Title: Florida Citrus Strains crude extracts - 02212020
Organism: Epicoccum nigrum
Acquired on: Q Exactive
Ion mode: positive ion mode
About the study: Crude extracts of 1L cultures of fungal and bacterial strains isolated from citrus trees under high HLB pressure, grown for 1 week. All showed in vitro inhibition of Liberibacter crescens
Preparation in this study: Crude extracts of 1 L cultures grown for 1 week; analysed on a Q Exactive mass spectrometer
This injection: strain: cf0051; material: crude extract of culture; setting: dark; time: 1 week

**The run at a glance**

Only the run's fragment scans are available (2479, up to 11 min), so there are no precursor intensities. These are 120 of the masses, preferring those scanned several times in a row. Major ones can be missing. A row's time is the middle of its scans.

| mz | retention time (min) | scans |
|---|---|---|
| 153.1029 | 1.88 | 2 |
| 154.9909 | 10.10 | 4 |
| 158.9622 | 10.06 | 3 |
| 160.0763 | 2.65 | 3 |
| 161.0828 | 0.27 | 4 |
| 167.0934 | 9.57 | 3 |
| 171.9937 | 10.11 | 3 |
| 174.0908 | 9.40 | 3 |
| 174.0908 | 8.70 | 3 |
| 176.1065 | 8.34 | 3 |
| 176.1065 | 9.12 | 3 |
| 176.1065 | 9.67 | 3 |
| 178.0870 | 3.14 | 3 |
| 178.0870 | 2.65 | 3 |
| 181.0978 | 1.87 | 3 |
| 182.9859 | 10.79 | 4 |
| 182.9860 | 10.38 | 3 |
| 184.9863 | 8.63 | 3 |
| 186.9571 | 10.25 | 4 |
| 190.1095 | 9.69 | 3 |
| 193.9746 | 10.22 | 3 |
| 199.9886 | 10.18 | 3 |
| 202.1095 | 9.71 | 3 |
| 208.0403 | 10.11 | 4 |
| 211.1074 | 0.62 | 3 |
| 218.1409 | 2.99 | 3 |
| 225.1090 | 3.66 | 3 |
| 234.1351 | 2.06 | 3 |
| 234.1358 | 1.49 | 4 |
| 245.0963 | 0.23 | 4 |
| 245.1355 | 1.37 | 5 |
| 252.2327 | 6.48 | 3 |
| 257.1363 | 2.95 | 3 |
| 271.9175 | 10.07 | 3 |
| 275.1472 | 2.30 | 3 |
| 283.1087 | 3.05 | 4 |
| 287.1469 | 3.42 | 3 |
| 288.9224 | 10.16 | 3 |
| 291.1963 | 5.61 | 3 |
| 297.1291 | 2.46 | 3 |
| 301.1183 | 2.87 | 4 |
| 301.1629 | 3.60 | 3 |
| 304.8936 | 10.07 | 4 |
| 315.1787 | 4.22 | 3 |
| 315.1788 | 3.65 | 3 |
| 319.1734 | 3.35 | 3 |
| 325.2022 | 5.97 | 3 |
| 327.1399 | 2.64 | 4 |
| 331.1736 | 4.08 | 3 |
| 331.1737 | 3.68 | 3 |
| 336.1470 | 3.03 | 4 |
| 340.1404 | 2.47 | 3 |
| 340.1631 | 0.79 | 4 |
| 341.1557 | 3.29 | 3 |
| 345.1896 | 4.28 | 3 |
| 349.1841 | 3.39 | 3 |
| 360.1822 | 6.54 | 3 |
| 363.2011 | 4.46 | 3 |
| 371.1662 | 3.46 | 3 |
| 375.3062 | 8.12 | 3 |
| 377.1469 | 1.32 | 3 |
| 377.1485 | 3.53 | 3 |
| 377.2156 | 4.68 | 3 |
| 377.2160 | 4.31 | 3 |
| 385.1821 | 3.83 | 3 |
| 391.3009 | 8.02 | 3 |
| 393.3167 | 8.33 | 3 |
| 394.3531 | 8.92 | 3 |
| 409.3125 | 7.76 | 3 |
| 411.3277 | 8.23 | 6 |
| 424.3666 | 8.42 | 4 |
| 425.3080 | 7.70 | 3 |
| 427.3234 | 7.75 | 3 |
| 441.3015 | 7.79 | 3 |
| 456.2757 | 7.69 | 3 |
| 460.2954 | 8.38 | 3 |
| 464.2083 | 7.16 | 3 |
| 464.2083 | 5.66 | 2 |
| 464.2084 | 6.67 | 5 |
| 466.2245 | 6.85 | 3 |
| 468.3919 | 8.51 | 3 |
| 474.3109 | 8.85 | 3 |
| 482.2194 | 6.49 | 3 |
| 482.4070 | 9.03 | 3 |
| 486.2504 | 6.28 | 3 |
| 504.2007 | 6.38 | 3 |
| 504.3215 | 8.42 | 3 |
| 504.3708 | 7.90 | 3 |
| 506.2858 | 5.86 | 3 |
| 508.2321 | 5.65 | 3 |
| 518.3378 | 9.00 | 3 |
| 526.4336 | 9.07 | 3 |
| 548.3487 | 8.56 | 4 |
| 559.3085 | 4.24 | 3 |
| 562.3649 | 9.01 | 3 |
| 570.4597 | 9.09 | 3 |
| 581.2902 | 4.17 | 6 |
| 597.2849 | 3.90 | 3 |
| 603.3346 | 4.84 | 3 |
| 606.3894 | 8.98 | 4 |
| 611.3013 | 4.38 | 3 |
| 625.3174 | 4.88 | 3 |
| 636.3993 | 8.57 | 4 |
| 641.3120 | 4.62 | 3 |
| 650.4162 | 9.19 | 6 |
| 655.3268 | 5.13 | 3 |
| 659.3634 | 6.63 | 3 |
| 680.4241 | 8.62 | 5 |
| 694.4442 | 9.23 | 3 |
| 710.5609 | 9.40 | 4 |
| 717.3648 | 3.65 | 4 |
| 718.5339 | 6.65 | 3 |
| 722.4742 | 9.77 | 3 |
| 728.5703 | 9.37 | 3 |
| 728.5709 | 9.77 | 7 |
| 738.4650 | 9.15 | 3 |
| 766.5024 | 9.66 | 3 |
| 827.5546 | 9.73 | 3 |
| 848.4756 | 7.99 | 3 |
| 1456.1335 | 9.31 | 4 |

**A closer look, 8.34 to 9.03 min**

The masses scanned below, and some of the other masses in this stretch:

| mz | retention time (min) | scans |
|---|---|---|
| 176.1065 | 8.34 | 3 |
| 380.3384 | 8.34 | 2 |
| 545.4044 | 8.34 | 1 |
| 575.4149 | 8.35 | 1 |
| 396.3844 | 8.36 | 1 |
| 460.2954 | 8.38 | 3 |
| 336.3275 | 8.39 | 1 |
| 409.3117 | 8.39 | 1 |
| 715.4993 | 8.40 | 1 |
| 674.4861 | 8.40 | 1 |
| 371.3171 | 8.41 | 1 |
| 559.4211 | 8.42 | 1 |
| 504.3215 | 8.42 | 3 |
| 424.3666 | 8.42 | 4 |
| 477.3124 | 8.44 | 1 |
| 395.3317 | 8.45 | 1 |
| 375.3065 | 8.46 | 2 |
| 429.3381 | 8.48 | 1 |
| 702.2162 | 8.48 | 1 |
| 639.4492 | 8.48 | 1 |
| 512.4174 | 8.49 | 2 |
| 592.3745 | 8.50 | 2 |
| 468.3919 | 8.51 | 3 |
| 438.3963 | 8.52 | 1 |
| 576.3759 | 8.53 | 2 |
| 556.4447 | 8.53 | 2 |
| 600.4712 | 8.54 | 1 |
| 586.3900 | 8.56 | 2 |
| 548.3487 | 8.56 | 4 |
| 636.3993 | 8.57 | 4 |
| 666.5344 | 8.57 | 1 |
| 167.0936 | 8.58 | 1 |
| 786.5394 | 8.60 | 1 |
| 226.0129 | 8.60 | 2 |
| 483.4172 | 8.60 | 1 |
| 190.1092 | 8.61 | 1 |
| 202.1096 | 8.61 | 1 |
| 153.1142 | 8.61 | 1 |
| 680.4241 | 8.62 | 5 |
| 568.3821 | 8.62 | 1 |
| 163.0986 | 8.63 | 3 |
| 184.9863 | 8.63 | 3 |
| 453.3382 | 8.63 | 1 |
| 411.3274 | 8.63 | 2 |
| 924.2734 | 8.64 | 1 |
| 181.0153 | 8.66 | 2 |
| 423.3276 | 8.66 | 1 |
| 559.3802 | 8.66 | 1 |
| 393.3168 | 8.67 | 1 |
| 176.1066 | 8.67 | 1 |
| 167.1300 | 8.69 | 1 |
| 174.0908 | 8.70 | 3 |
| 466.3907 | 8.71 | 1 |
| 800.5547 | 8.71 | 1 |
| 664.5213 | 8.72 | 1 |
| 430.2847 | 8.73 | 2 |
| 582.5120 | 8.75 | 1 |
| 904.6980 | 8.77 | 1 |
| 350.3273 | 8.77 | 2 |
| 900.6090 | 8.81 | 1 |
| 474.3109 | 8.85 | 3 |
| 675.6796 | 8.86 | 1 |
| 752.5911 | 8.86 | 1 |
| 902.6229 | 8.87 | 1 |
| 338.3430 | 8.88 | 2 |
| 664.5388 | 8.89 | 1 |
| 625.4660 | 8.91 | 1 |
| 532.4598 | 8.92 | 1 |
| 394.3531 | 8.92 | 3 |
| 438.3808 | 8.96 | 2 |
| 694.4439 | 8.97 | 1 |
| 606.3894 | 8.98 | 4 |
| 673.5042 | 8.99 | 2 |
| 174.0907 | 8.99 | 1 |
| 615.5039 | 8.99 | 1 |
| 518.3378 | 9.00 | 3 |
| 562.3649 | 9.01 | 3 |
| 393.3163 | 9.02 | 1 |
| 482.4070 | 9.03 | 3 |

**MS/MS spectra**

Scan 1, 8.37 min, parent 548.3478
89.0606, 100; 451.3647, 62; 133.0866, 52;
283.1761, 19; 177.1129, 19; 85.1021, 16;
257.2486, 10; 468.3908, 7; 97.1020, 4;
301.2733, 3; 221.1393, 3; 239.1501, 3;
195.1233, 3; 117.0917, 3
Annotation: Tentatively CCCCCCCCCCCCOCCOCCOCCOCCOCCOCCOS(=O)(=O)O or a related isomer (C24H50O10S, [M+NH4]+). Confidence 0.70. Class: Organic sulfuric acids and derivatives.
Peak assignments:
- 85.1021 = C6H13+
- 89.0606 = C4H9O2+
- 133.0866 = C6H13O3+
- 177.1129 = C8H17O4+
- 257.2486 = C16H33O2+
- 283.1761 = C12H27O7+
- 451.3647 = C24H51O7+ (loss of H3NO3S)

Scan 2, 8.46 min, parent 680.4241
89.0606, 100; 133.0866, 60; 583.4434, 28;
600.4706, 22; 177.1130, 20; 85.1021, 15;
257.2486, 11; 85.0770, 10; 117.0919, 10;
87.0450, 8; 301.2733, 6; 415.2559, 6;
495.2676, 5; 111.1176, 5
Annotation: C30H66NO13S+; most likely C30H62O13S as [M+NH4]+. No structure assigned. Confidence 0.94. Class: Organic sulfuric acids and derivatives.
Ranked candidates for C30H62O13S [M+NH4]+:
- 57% CCCCCCCCCCCCOCCOCCOCCOCCOCCOCCOCCOCCOCCOS(=O)(=O)O
- 43% something else
Peak assignments:
- 85.1021 = C6H13+
- 87.0450 = C4H7O2+
- 89.0606 = C4H9O2+
- 111.1176 = C8H15+
- 117.0919 = C6H13O2+
- 133.0866 = C6H13O3+
- 177.1130 = C8H17O4+
- 257.2486 = C16H33O2+
- 415.2559 = C18H39O10+
- 583.4434 = C30H63O10+ (loss of H3NO3S)

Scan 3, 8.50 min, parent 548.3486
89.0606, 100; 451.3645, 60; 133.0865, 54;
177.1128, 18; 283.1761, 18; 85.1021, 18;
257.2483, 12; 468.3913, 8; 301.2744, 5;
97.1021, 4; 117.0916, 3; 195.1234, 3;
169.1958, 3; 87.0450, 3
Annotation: Tentatively CCCCCCCCCCCCOCCOCCOCCOCCOCCOCCOS(=O)(=O)O or a related isomer (C24H50O10S, [M+NH4]+). Confidence 0.70. Class: Organic sulfuric acids and derivatives.
Peak assignments:
- 85.1021 = C6H13+
- 89.0606 = C4H9O2+
- 133.0865 = C6H13O3+
- 177.1128 = C8H17O4+
- 257.2483 = C16H33O2+
- 283.1761 = C12H27O7+
- 301.2744 = C18H37O3+
- 451.3645 = C24H51O7+ (loss of H3NO3S)

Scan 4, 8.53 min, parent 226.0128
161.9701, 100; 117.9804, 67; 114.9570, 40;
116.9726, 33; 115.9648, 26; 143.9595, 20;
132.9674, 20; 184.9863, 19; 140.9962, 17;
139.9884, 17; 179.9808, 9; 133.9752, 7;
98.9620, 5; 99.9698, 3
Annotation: Likely inorganic or metal-containing ion. Confidence 0.80.

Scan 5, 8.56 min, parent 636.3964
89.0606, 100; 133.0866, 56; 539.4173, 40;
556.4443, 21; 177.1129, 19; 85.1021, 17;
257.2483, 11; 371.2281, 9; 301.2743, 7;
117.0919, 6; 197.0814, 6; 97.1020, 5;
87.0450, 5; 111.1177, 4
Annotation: Low-mass fragments fit 133.0866 C6H13O3+, 117.0919 C6H13O2+, 89.0606 C4H9O2+, 85.1021 C6H13+.

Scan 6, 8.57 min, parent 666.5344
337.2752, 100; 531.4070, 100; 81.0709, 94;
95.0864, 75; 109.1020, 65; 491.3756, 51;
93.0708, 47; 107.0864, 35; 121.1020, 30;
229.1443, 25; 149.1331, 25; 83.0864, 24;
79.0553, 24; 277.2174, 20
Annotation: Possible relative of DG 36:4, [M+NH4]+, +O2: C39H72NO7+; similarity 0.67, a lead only. Tentative formulas, best first: C39H72NO7+, score 0.52. Under C39H72NO7+: peaks explained: 491.3756 C30H51O5+, 337.2752 C21H37O3+, 277.2174 C18H29O2+, 229.1443 C12H21O4+, 149.1331 C11H17+, 121.1020 C9H13+, 109.1020 C8H13+, 107.0864 C8H11+, 95.0864 C7H11+, 93.0708 C7H9+, 83.0864 C6H11+, 81.0709 C6H9+, 79.0553 C6H7+.

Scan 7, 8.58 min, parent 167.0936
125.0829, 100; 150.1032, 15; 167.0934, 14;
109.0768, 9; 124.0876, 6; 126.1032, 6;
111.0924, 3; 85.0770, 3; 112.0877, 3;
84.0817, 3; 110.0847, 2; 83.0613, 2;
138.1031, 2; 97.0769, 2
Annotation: C7H11N4O+; most likely C7H10N4O as [M+H]+. No structure assigned. Confidence 0.93. Class: Organonitrogen compounds.
Ranked candidates for C7H10N4O [M+H]+:
- 6% CC(=O)Nc1nc(C)nc(C)n1 (in silico)
- 5% CC(=O)Nc1nnc(C)c(C)n1 (in silico)
- 4% N-[6-(methylamino)pyrimidin-4-yl]acetamide, CNc1cc(NC(C)=O)ncn1
- 85% something else
Peak assignments:
- 109.0768 = C6H9N2+ (loss of CH2N2O)
- 124.0876 = C6H10N3+ (loss of HNCO)
- 125.0829 = C5H9N4+ (loss of C2H2O)
- 167.0934 = C7H11N4O+ precursor

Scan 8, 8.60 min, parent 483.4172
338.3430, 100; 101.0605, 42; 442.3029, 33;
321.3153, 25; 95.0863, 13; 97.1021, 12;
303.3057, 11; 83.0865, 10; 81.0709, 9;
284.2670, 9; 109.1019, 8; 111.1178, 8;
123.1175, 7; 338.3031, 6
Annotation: Tentative composition C28H55N2O4+. Confidence 0.80.
Peak assignments:
- 81.0709 = C6H9+
- 83.0865 = C6H11+
- 95.0863 = C7H11+
- 97.1021 = C7H13+
- 101.0605 = C5H9O2+
- 109.1019 = C8H13+
- 111.1178 = C8H15+
- 123.1175 = C9H15+
- 303.3057 = C22H39+
- 338.3430 = C22H44NO+

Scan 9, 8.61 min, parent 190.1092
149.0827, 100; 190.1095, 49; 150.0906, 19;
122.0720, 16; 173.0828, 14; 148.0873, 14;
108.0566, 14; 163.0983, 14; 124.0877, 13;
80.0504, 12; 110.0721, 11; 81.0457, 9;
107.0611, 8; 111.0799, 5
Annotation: The ion is C9H12N5+. Confidence 0.99.
Peak assignments:
- 80.0504 = C5H6N+
- 81.0457 = C4H5N2+
- 107.0611 = C6H7N2+ (loss of C3H5N3)
- 108.0566 = C5H6N3+ (loss of C4H6N2)
- 110.0721 = C5H8N3+ (loss of C4H4N2)
- 122.0720 = C6H8N3+ (loss of C3H4N2)
- 124.0877 = C6H10N3+ (loss of C3H2N2)
- 148.0873 = C8H10N3+ (loss of CH2N2)
- 149.0827 = C7H9N4+ (loss of C2H3N)
- 150.0906 = C7H10N4+•
- 163.0983 = C8H11N4+ (loss of HCN)
- 173.0828 = C9H9N4+ (loss of NH3)
- 190.1095 = C9H12N5+ precursor

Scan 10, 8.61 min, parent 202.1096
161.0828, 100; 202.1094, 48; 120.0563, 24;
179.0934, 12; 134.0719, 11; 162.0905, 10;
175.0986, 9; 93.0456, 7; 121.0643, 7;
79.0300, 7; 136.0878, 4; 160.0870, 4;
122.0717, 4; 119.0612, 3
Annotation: The ion is C10H12N5+. Confidence 0.99.
Peak assignments:
- 79.0300 = C4H3N2+
- 93.0456 = C5H5N2+
- 120.0563 = C6H6N3+ (loss of C4H6N2)
- 134.0719 = C7H8N3+ (loss of C3H4N2)
- 136.0878 = C7H10N3+ (loss of C3H2N2)
- 161.0828 = C8H9N4+ (loss of C2H3N)
- 175.0986 = C9H11N4+ (loss of HCN)
- 202.1094 = C10H12N5+ precursor

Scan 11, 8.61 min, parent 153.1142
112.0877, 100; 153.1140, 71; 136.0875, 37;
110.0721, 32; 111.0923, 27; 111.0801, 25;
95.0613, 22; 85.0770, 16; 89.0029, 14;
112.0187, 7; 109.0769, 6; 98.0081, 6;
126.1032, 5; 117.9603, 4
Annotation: The ion is C7H13N4+. Confidence 1.00.
Peak assignments:
- 85.0770 = C4H9N2+ (loss of C3H4N2)
- 95.0613 = C5H7N2+ (loss of C2H6N2)
- 109.0769 = C6H9N2+ (loss of CH4N2)
- 110.0721 = C5H8N3+ (loss of C2H5N)
- 111.0923 = C6H11N2+ (loss of CH2N2)
- 112.0877 = C5H10N3+ (loss of C2H3N)
- 126.1032 = C6H12N3+ (loss of HCN)
- 136.0875 = C7H10N3+ (loss of NH3)
- 153.1140 = C7H13N4+ precursor

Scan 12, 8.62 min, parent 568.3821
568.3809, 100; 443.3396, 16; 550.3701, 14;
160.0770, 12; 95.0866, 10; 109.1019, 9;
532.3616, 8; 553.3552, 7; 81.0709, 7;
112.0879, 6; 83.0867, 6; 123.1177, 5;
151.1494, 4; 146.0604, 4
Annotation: Losses from the precursor: 2 H2O to 532.3616. Low-mass fragments fit 151.1494 C11H19+, 123.1177 C9H15+, 112.0879 C5H10N3+, 109.1019 C8H13+, 95.0866 C7H11+, 81.0709 C6H9+.

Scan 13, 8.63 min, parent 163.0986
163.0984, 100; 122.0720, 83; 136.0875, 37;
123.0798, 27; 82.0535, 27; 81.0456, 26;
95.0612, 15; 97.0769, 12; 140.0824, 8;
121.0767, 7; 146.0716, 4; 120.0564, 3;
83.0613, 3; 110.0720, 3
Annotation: The ion is C8H11N4+. Confidence 1.00.
Peak assignments:
- 81.0456 = C4H5N2+ (loss of C4H6N2)
- 95.0612 = C5H7N2+ (loss of C3H4N2)
- 97.0769 = C5H9N2+ (loss of C3H2N2)
- 121.0767 = C7H9N2+ (loss of CH2N2)
- 122.0720 = C6H8N3+ (loss of C2H3N)
- 123.0798 = C6H9N3+•
- 136.0875 = C7H10N3+ (loss of HCN)
- 146.0716 = C8H8N3+ (loss of NH3)
- 163.0984 = C8H11N4+ precursor

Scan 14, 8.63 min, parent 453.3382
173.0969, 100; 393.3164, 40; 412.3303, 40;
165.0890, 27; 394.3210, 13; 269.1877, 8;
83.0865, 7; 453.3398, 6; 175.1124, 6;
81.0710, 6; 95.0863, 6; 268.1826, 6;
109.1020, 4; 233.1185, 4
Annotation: C30H45O3+; most likely C30H44O3 as [M+H]+. No structure assigned. Confidence 0.91. Class: Steroids and steroid derivatives.
Ranked candidates:
- 29% CC(=O)OC1CCC2(C)C(=CC(=O)C3=C2CCC2(C)C3CCC2C(C)C=CC(C)C(C)C)C1 as [M+H]+
- 6% 3-acetyl ergosterol 5,8-endoperoxide, CC(=O)OC1CCC2(C)C3CCC4(C)C(C(C)C=CC(C)C(C)C)CCC4C34C=CC2(C1)OO4 as [M+H-H2O]+
- 65% something else
Peak assignments:
- 81.0710 = C6H9+
- 83.0865 = C6H11+
- 95.0863 = C7H11+
- 109.1020 = C8H13+
- 173.0969 = C12H13O+
- 175.1124 = C12H15O+
- 393.3164 = C28H41O+ (loss of C2H4O2)
- 453.3398 = C30H45O3+ precursor

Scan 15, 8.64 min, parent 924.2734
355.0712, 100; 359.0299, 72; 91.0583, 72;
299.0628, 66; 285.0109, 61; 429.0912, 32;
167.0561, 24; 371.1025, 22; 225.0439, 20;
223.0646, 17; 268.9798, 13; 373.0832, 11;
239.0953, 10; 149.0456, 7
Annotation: Likely siloxane background ion. Confidence 0.95.

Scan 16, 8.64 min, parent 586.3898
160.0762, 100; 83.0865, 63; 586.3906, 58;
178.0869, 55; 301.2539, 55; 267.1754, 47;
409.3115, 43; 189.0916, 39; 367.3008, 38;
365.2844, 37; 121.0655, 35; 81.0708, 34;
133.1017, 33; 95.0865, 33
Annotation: Tentative formulas, best first: C31H57NO7P+, score 0.78; C38H52NO4+, score 0.20. The first would be C31H56NO7P as [M+H]+. Under C31H57NO7P+: fragment formulas: 365.2844 C19H42O4P+, 301.2539 C21H33O+, 267.1754 C19H23O+, 189.0916 C12H13O2+, 178.0869 C10H12NO2+, 160.0762 C10H10NO+, 133.1017 C10H13+, 121.0655 C8H9O+, 95.0865 C7H11+, 83.0865 C6H11+, 81.0708 C6H9+.

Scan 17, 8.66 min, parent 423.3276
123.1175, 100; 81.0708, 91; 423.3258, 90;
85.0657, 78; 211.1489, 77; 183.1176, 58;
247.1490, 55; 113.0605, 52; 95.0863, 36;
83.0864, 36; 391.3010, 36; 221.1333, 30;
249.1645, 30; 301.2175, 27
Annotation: Tentative composition C29H43O2+. Confidence 0.78.
Peak assignments:
- 81.0708 = C6H9+
- 83.0864 = C6H11+
- 85.0657 = C5H9O+
- 95.0863 = C7H11+
- 113.0605 = C6H9O2+
- 123.1175 = C9H15+
- 183.1176 = C14H15+
- 211.1489 = C16H19+
- 221.1333 = C17H17+
- 249.1645 = C19H21+
- 301.2175 = C20H29O2+
- 391.3010 = C28H39O+ (loss of CH4O)
- 423.3258 = C29H43O2+ precursor

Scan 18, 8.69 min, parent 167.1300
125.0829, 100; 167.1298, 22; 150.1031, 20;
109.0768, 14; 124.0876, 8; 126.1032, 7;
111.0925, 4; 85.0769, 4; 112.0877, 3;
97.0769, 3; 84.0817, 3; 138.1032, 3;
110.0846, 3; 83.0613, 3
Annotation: The ion is C8H15N4+. Confidence 1.00.
Peak assignments:
- 109.0768 = C6H9N2+ (loss of C2H6N2)
- 111.0925 = C6H11N2+ (loss of C2H4N2)
- 124.0876 = C6H10N3+ (loss of C2H5N)
- 125.0829 = C5H9N4+ (loss of C3H6)
- 126.1032 = C6H12N3+ (loss of C2H3N)
- 150.1031 = C8H12N3+ (loss of NH3)
- 167.1298 = C8H15N4+ precursor

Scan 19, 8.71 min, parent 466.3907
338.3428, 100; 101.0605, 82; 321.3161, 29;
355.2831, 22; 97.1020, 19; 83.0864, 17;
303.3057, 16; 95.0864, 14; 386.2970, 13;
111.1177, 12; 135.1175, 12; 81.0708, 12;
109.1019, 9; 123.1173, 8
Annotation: Tentative composition C28H52NO4+. Confidence 0.79.
Peak assignments:
- 81.0708 = C6H9+
- 83.0864 = C6H11+
- 95.0864 = C7H11+
- 97.1020 = C7H13+
- 101.0605 = C5H9O2+
- 109.1019 = C8H13+
- 111.1177 = C8H15+
- 123.1173 = C9H15+
- 135.1175 = C10H15+
- 303.3057 = C22H39+
- 321.3161 = C22H41O+
- 338.3428 = C22H44NO+

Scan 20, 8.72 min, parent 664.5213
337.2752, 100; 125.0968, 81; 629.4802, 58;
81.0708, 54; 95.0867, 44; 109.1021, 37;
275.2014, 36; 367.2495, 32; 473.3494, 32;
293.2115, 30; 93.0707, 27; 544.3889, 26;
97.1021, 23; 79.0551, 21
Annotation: Tentative composition C39H70NO7+. Confidence 0.51.
Peak assignments:
- 79.0551 = C6H7+
- 81.0708 = C6H9+
- 93.0707 = C7H9+
- 95.0867 = C7H11+
- 97.1021 = C7H13+
- 109.1021 = C8H13+
- 125.0968 = C8H13O+
- 275.2014 = C18H27O2+
- 337.2752 = C21H37O3+
- 367.2495 = C21H35O5+
- 473.3494 = C26H49O7+
- 629.4802 = C39H65O6+ (loss of H2O + NH3)

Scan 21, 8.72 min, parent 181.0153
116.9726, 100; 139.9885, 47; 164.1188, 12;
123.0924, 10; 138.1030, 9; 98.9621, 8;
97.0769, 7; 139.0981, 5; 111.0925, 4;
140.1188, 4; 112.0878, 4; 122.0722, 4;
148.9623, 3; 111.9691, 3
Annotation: Likely nickel adduct ion: NiC6H9N3+. Confidence 0.55.

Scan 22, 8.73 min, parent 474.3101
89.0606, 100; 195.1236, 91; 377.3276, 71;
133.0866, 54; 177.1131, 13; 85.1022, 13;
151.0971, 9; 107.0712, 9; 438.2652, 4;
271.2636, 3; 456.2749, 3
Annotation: C21H48NO8S+; most likely C21H44O8S as [M+NH4]+. No structure assigned. Confidence 0.98. Class: Organic sulfuric acids and derivatives.
Ranked candidates for C21H44O8S [M+NH4]+:
- 60% CCCCCCCCCCCCCOCCOCCOCCOCCOS(=O)(=O)O
- 40% something else
Peak assignments:
- 85.1022 = C6H13+
- 89.0606 = C4H9O2+
- 107.0712 = C4H11O3+
- 133.0866 = C6H13O3+
- 151.0971 = C6H15O4+
- 177.1131 = C8H17O4+
- 195.1236 = C8H19O5+
- 377.3276 = C21H45O5+ (loss of H3NO3S)

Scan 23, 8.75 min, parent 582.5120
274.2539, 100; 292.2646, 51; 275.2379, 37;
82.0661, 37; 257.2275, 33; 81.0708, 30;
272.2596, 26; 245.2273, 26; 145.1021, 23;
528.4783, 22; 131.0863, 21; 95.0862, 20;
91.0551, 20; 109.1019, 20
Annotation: C35H68NO5+; most likely C35H67NO5 as [M+H]+. No structure assigned. Confidence 0.78.
Peak assignments:
- 81.0708 = C6H9+
- 82.0661 = C5H8N+
- 91.0551 = C7H7+
- 95.0862 = C7H11+
- 109.1019 = C8H13+
- 131.0863 = C10H11+
- 145.1021 = C11H13+
- 245.2273 = C18H29+
- 257.2275 = C19H29+
- 272.2596 = C16H34NO2+
- 274.2539 = C19H32N+
- 275.2379 = C19H31O+
- 292.2646 = C19H34NO+

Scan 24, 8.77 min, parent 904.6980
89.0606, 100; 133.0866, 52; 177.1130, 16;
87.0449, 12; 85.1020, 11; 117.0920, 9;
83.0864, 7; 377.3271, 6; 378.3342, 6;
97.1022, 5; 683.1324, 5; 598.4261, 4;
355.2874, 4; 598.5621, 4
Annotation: C46H98NO15+; most likely C46H94O15 as [M+NH4]+. No structure assigned. Confidence 0.86. Class: Organooxygen compounds.
Ranked candidates for C46H94O15 [M+NH4]+:
- 48% CCCCCCCCCCCCCCCCCCOCCOCCOCCOCCOCCOCCOCCOCCOCCOCCOCCOCCOCCOCCO
- 52% something else
Peak assignments:
- 83.0864 = C6H11+
- 85.1020 = C6H13+
- 87.0449 = C4H7O2+
- 89.0606 = C4H9O2+
- 97.1022 = C7H13+
- 117.0920 = C6H13O2+
- 133.0866 = C6H13O3+
- 177.1130 = C8H17O4+
- 355.2874 = C21H39O4+
- 377.3271 = C21H45O5+

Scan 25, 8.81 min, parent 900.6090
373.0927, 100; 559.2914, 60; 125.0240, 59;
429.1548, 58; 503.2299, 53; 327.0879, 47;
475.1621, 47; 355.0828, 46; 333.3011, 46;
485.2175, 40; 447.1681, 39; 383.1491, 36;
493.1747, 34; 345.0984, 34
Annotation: Low-mass fragments fit 125.0240 C6H5O3+.

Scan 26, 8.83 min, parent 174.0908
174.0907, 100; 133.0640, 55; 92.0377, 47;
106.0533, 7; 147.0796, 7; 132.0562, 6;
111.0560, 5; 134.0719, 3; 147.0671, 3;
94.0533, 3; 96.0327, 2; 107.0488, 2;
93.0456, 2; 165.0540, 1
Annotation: Losses from the precursor: HCN to 147.0796. Low-mass fragments fit 134.0719 C7H8N3+, 132.0562 C7H6N3+.

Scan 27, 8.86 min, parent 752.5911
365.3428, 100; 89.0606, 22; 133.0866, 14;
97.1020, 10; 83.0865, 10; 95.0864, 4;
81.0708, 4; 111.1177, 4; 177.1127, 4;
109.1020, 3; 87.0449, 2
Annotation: Tentative composition C40H82NO11+. Confidence 0.51.
Peak assignments:
- 81.0708 = C6H9+
- 83.0865 = C6H11+
- 95.0864 = C7H11+
- 97.1020 = C7H13+
- 111.1177 = C8H15+
- 365.3428 = C24H45O2+

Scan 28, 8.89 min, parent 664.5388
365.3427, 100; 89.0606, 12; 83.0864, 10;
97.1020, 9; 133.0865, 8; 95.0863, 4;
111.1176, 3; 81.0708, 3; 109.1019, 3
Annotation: Tentative formulas, best first: C36H74NO9+, score 0.87. The first would be C36H70O9 as [M+NH4]+. Under C36H74NO9+: peaks explained: 365.3427 C24H45O2+, 97.1020 C7H13+, 95.0863 C7H11+, 83.0864 C6H11+.

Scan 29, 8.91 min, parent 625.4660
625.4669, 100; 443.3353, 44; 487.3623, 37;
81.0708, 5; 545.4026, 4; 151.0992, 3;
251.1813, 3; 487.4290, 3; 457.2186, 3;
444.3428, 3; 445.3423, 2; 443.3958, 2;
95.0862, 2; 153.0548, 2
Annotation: Low-mass fragments fit 95.0862 C7H11+, 81.0708 C6H9+.

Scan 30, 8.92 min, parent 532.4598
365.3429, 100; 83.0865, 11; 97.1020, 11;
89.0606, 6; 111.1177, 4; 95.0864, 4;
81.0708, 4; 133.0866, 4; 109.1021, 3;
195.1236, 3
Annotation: Tentative formulas, best first: C30H62NO6+, score 0.37. Low-mass fragments fit 97.1020 C7H13+, 89.0606 C4H9O2+, 83.0865 C6H11+.

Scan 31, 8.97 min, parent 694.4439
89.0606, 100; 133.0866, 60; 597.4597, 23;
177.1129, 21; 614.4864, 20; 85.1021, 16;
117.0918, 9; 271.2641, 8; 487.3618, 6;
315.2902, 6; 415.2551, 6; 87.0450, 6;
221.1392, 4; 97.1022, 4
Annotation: Tentatively CCCCCCCCCCCCCOCCOCCOCCOCCOCCOCCOCCOCCOCCOS(=O)(=O)O or a related isomer (C31H64O13S, [M+NH4]+). Confidence 0.51.
Ranked candidates for C31H64O13S [M+NH4]+:
- 35% CCCCCCCCCCCCCOCCOCCOCCOCCOCCOCCOCCOCCOCCOS(=O)(=O)O
- 65% something else
Peak assignments:
- 85.1021 = C6H13+
- 87.0450 = C4H7O2+
- 89.0606 = C4H9O2+
- 117.0918 = C6H13O2+
- 133.0866 = C6H13O3+
- 177.1129 = C8H17O4+
- 221.1392 = C10H21O5+
- 271.2641 = C17H35O2+
- 315.2902 = C19H39O3+
- 415.2551 = C18H39O10+
- 597.4597 = C31H65O10+ (loss of H3NO3S)

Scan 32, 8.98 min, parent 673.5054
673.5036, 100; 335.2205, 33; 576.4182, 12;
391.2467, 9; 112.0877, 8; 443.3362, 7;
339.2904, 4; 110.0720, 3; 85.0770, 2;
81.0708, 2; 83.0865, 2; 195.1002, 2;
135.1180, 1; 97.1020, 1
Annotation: Tentative composition C39H70NaO7+.
Peak assignments:
- 81.0708 = C6H9+
- 83.0865 = C6H11+
- 97.1020 = C7H13+
- 135.1180 = C10H15+
- 195.1002 = C9H16NaO3+
- 335.2205 = C18H32NaO4+
- 339.2904 = C21H39O3+
- 391.2467 = C21H36NaO5+
- 443.3362 = C23H48NaO6+
- 673.5036 = C39H70NaO7+ precursor

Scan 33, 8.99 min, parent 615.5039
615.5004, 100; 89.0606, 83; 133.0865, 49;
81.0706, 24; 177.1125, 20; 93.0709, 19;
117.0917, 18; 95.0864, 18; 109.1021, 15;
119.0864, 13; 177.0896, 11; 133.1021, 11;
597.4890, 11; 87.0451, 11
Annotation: Low-mass fragments fit 133.1021 C10H13+, 133.0865 C6H13O3+, 119.0864 C9H11+, 117.0917 C6H13O2+, 109.1021 C8H13+, 95.0864 C7H11+, 93.0709 C7H9+, 89.0606 C4H9O2+, 87.0451 C4H7O2+, 81.0706 C6H9+.

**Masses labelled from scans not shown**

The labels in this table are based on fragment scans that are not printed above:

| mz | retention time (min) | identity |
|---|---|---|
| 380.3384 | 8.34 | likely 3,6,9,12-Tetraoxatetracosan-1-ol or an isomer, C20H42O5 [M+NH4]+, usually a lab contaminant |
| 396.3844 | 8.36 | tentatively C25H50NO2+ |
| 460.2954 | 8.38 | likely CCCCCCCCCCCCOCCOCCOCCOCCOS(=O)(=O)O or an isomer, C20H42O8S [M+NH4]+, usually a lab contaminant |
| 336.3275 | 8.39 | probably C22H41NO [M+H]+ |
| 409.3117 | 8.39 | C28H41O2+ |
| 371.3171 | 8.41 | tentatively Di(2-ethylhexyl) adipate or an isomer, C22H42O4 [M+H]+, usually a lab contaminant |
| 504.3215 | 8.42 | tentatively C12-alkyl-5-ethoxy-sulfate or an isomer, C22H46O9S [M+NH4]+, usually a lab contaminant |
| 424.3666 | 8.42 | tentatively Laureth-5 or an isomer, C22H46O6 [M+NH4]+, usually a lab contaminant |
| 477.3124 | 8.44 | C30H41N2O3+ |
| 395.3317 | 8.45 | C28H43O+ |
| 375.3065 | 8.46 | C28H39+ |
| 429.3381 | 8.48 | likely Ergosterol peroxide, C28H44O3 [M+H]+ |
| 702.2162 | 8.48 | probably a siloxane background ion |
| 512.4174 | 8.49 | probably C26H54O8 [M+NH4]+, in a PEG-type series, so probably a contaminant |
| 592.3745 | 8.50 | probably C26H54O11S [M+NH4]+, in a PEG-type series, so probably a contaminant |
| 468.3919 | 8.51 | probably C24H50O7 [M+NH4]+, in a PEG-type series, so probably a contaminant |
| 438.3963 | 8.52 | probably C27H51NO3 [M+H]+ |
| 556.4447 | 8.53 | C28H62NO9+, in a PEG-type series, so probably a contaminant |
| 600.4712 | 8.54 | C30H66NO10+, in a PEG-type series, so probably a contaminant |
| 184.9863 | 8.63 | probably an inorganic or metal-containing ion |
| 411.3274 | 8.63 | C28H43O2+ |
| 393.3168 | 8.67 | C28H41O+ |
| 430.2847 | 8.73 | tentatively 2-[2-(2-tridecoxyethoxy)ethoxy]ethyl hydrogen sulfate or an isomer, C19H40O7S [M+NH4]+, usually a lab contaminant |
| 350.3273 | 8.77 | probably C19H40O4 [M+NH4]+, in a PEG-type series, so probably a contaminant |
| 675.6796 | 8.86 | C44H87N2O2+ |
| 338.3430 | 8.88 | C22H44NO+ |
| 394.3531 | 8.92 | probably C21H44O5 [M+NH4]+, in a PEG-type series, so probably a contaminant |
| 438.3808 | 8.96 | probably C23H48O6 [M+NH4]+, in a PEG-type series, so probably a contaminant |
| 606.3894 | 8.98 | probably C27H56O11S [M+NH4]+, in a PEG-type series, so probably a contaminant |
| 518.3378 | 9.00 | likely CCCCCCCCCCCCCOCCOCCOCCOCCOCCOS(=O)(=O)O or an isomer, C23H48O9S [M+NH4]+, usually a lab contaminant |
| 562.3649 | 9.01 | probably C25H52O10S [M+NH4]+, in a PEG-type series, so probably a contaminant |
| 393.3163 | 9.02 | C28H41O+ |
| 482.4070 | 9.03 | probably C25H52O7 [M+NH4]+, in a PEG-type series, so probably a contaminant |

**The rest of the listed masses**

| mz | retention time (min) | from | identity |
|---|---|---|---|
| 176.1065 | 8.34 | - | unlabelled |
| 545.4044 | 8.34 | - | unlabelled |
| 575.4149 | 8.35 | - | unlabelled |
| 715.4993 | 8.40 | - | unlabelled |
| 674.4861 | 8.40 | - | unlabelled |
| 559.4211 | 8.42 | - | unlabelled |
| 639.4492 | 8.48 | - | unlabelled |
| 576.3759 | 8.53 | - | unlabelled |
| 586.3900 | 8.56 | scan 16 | unlabelled |
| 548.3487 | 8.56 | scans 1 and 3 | tentatively CCCCCCCCCCCCOCCOCCOCCOCCOCCOCCOS(=O)(=O)O or an isomer, C24H50O10S [M+NH4]+, usually a lab contaminant |
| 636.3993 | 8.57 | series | probably a PEG-type polymer or detergent, in a series with steps of C2H4O |
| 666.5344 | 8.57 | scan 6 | unlabelled |
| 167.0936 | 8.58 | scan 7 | probably C7H10N4O [M+H]+ |
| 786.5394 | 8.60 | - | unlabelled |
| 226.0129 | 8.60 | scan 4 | probably an inorganic or metal-containing ion |
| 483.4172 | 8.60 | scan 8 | tentatively C28H55N2O4+ |
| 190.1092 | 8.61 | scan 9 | C9H12N5+ |
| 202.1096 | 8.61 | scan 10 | C10H12N5+ |
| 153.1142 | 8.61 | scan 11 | C7H13N4+ |
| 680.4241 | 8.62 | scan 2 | probably C30H62O13S [M+NH4]+, in a PEG-type series, so probably a contaminant |
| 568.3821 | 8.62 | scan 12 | unlabelled |
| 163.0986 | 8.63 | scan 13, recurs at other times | C8H11N4+ (perhaps background, or a peak's tail) |
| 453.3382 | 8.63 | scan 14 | probably C30H44O3 [M+H]+ |
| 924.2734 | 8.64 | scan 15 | probably a siloxane background ion |
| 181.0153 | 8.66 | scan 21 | probably a nickel adduct ion |
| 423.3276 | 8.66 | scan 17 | tentatively C29H43O2+ |
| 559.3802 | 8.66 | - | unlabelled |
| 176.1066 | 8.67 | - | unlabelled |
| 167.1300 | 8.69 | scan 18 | C8H15N4+ |
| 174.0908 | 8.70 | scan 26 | unlabelled |
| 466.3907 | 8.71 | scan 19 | tentatively C28H52NO4+ |
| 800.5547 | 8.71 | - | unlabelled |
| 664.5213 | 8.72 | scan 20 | tentatively C39H70NO7+ |
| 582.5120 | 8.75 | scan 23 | probably C35H67NO5 [M+H]+ |
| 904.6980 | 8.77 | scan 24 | probably C46H94O15 [M+NH4]+ |
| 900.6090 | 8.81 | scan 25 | unlabelled |
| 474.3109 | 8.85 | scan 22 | probably C21H44O8S [M+NH4]+, in a PEG-type series, so probably a contaminant |
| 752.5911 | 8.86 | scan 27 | tentatively C40H82NO11+ |
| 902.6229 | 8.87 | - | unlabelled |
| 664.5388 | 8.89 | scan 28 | unlabelled |
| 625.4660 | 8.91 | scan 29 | unlabelled |
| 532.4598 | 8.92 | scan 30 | unlabelled |
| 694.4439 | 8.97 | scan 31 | tentatively CCCCCCCCCCCCCOCCOCCOCCOCCOCCOCCOCCOCCOCCOS(=O)(=O)O or an isomer, C31H64O13S [M+NH4]+, usually a lab contaminant |
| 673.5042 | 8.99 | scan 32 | tentatively C39H70NaO7+ |
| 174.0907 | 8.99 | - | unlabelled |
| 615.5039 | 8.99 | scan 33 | unlabelled |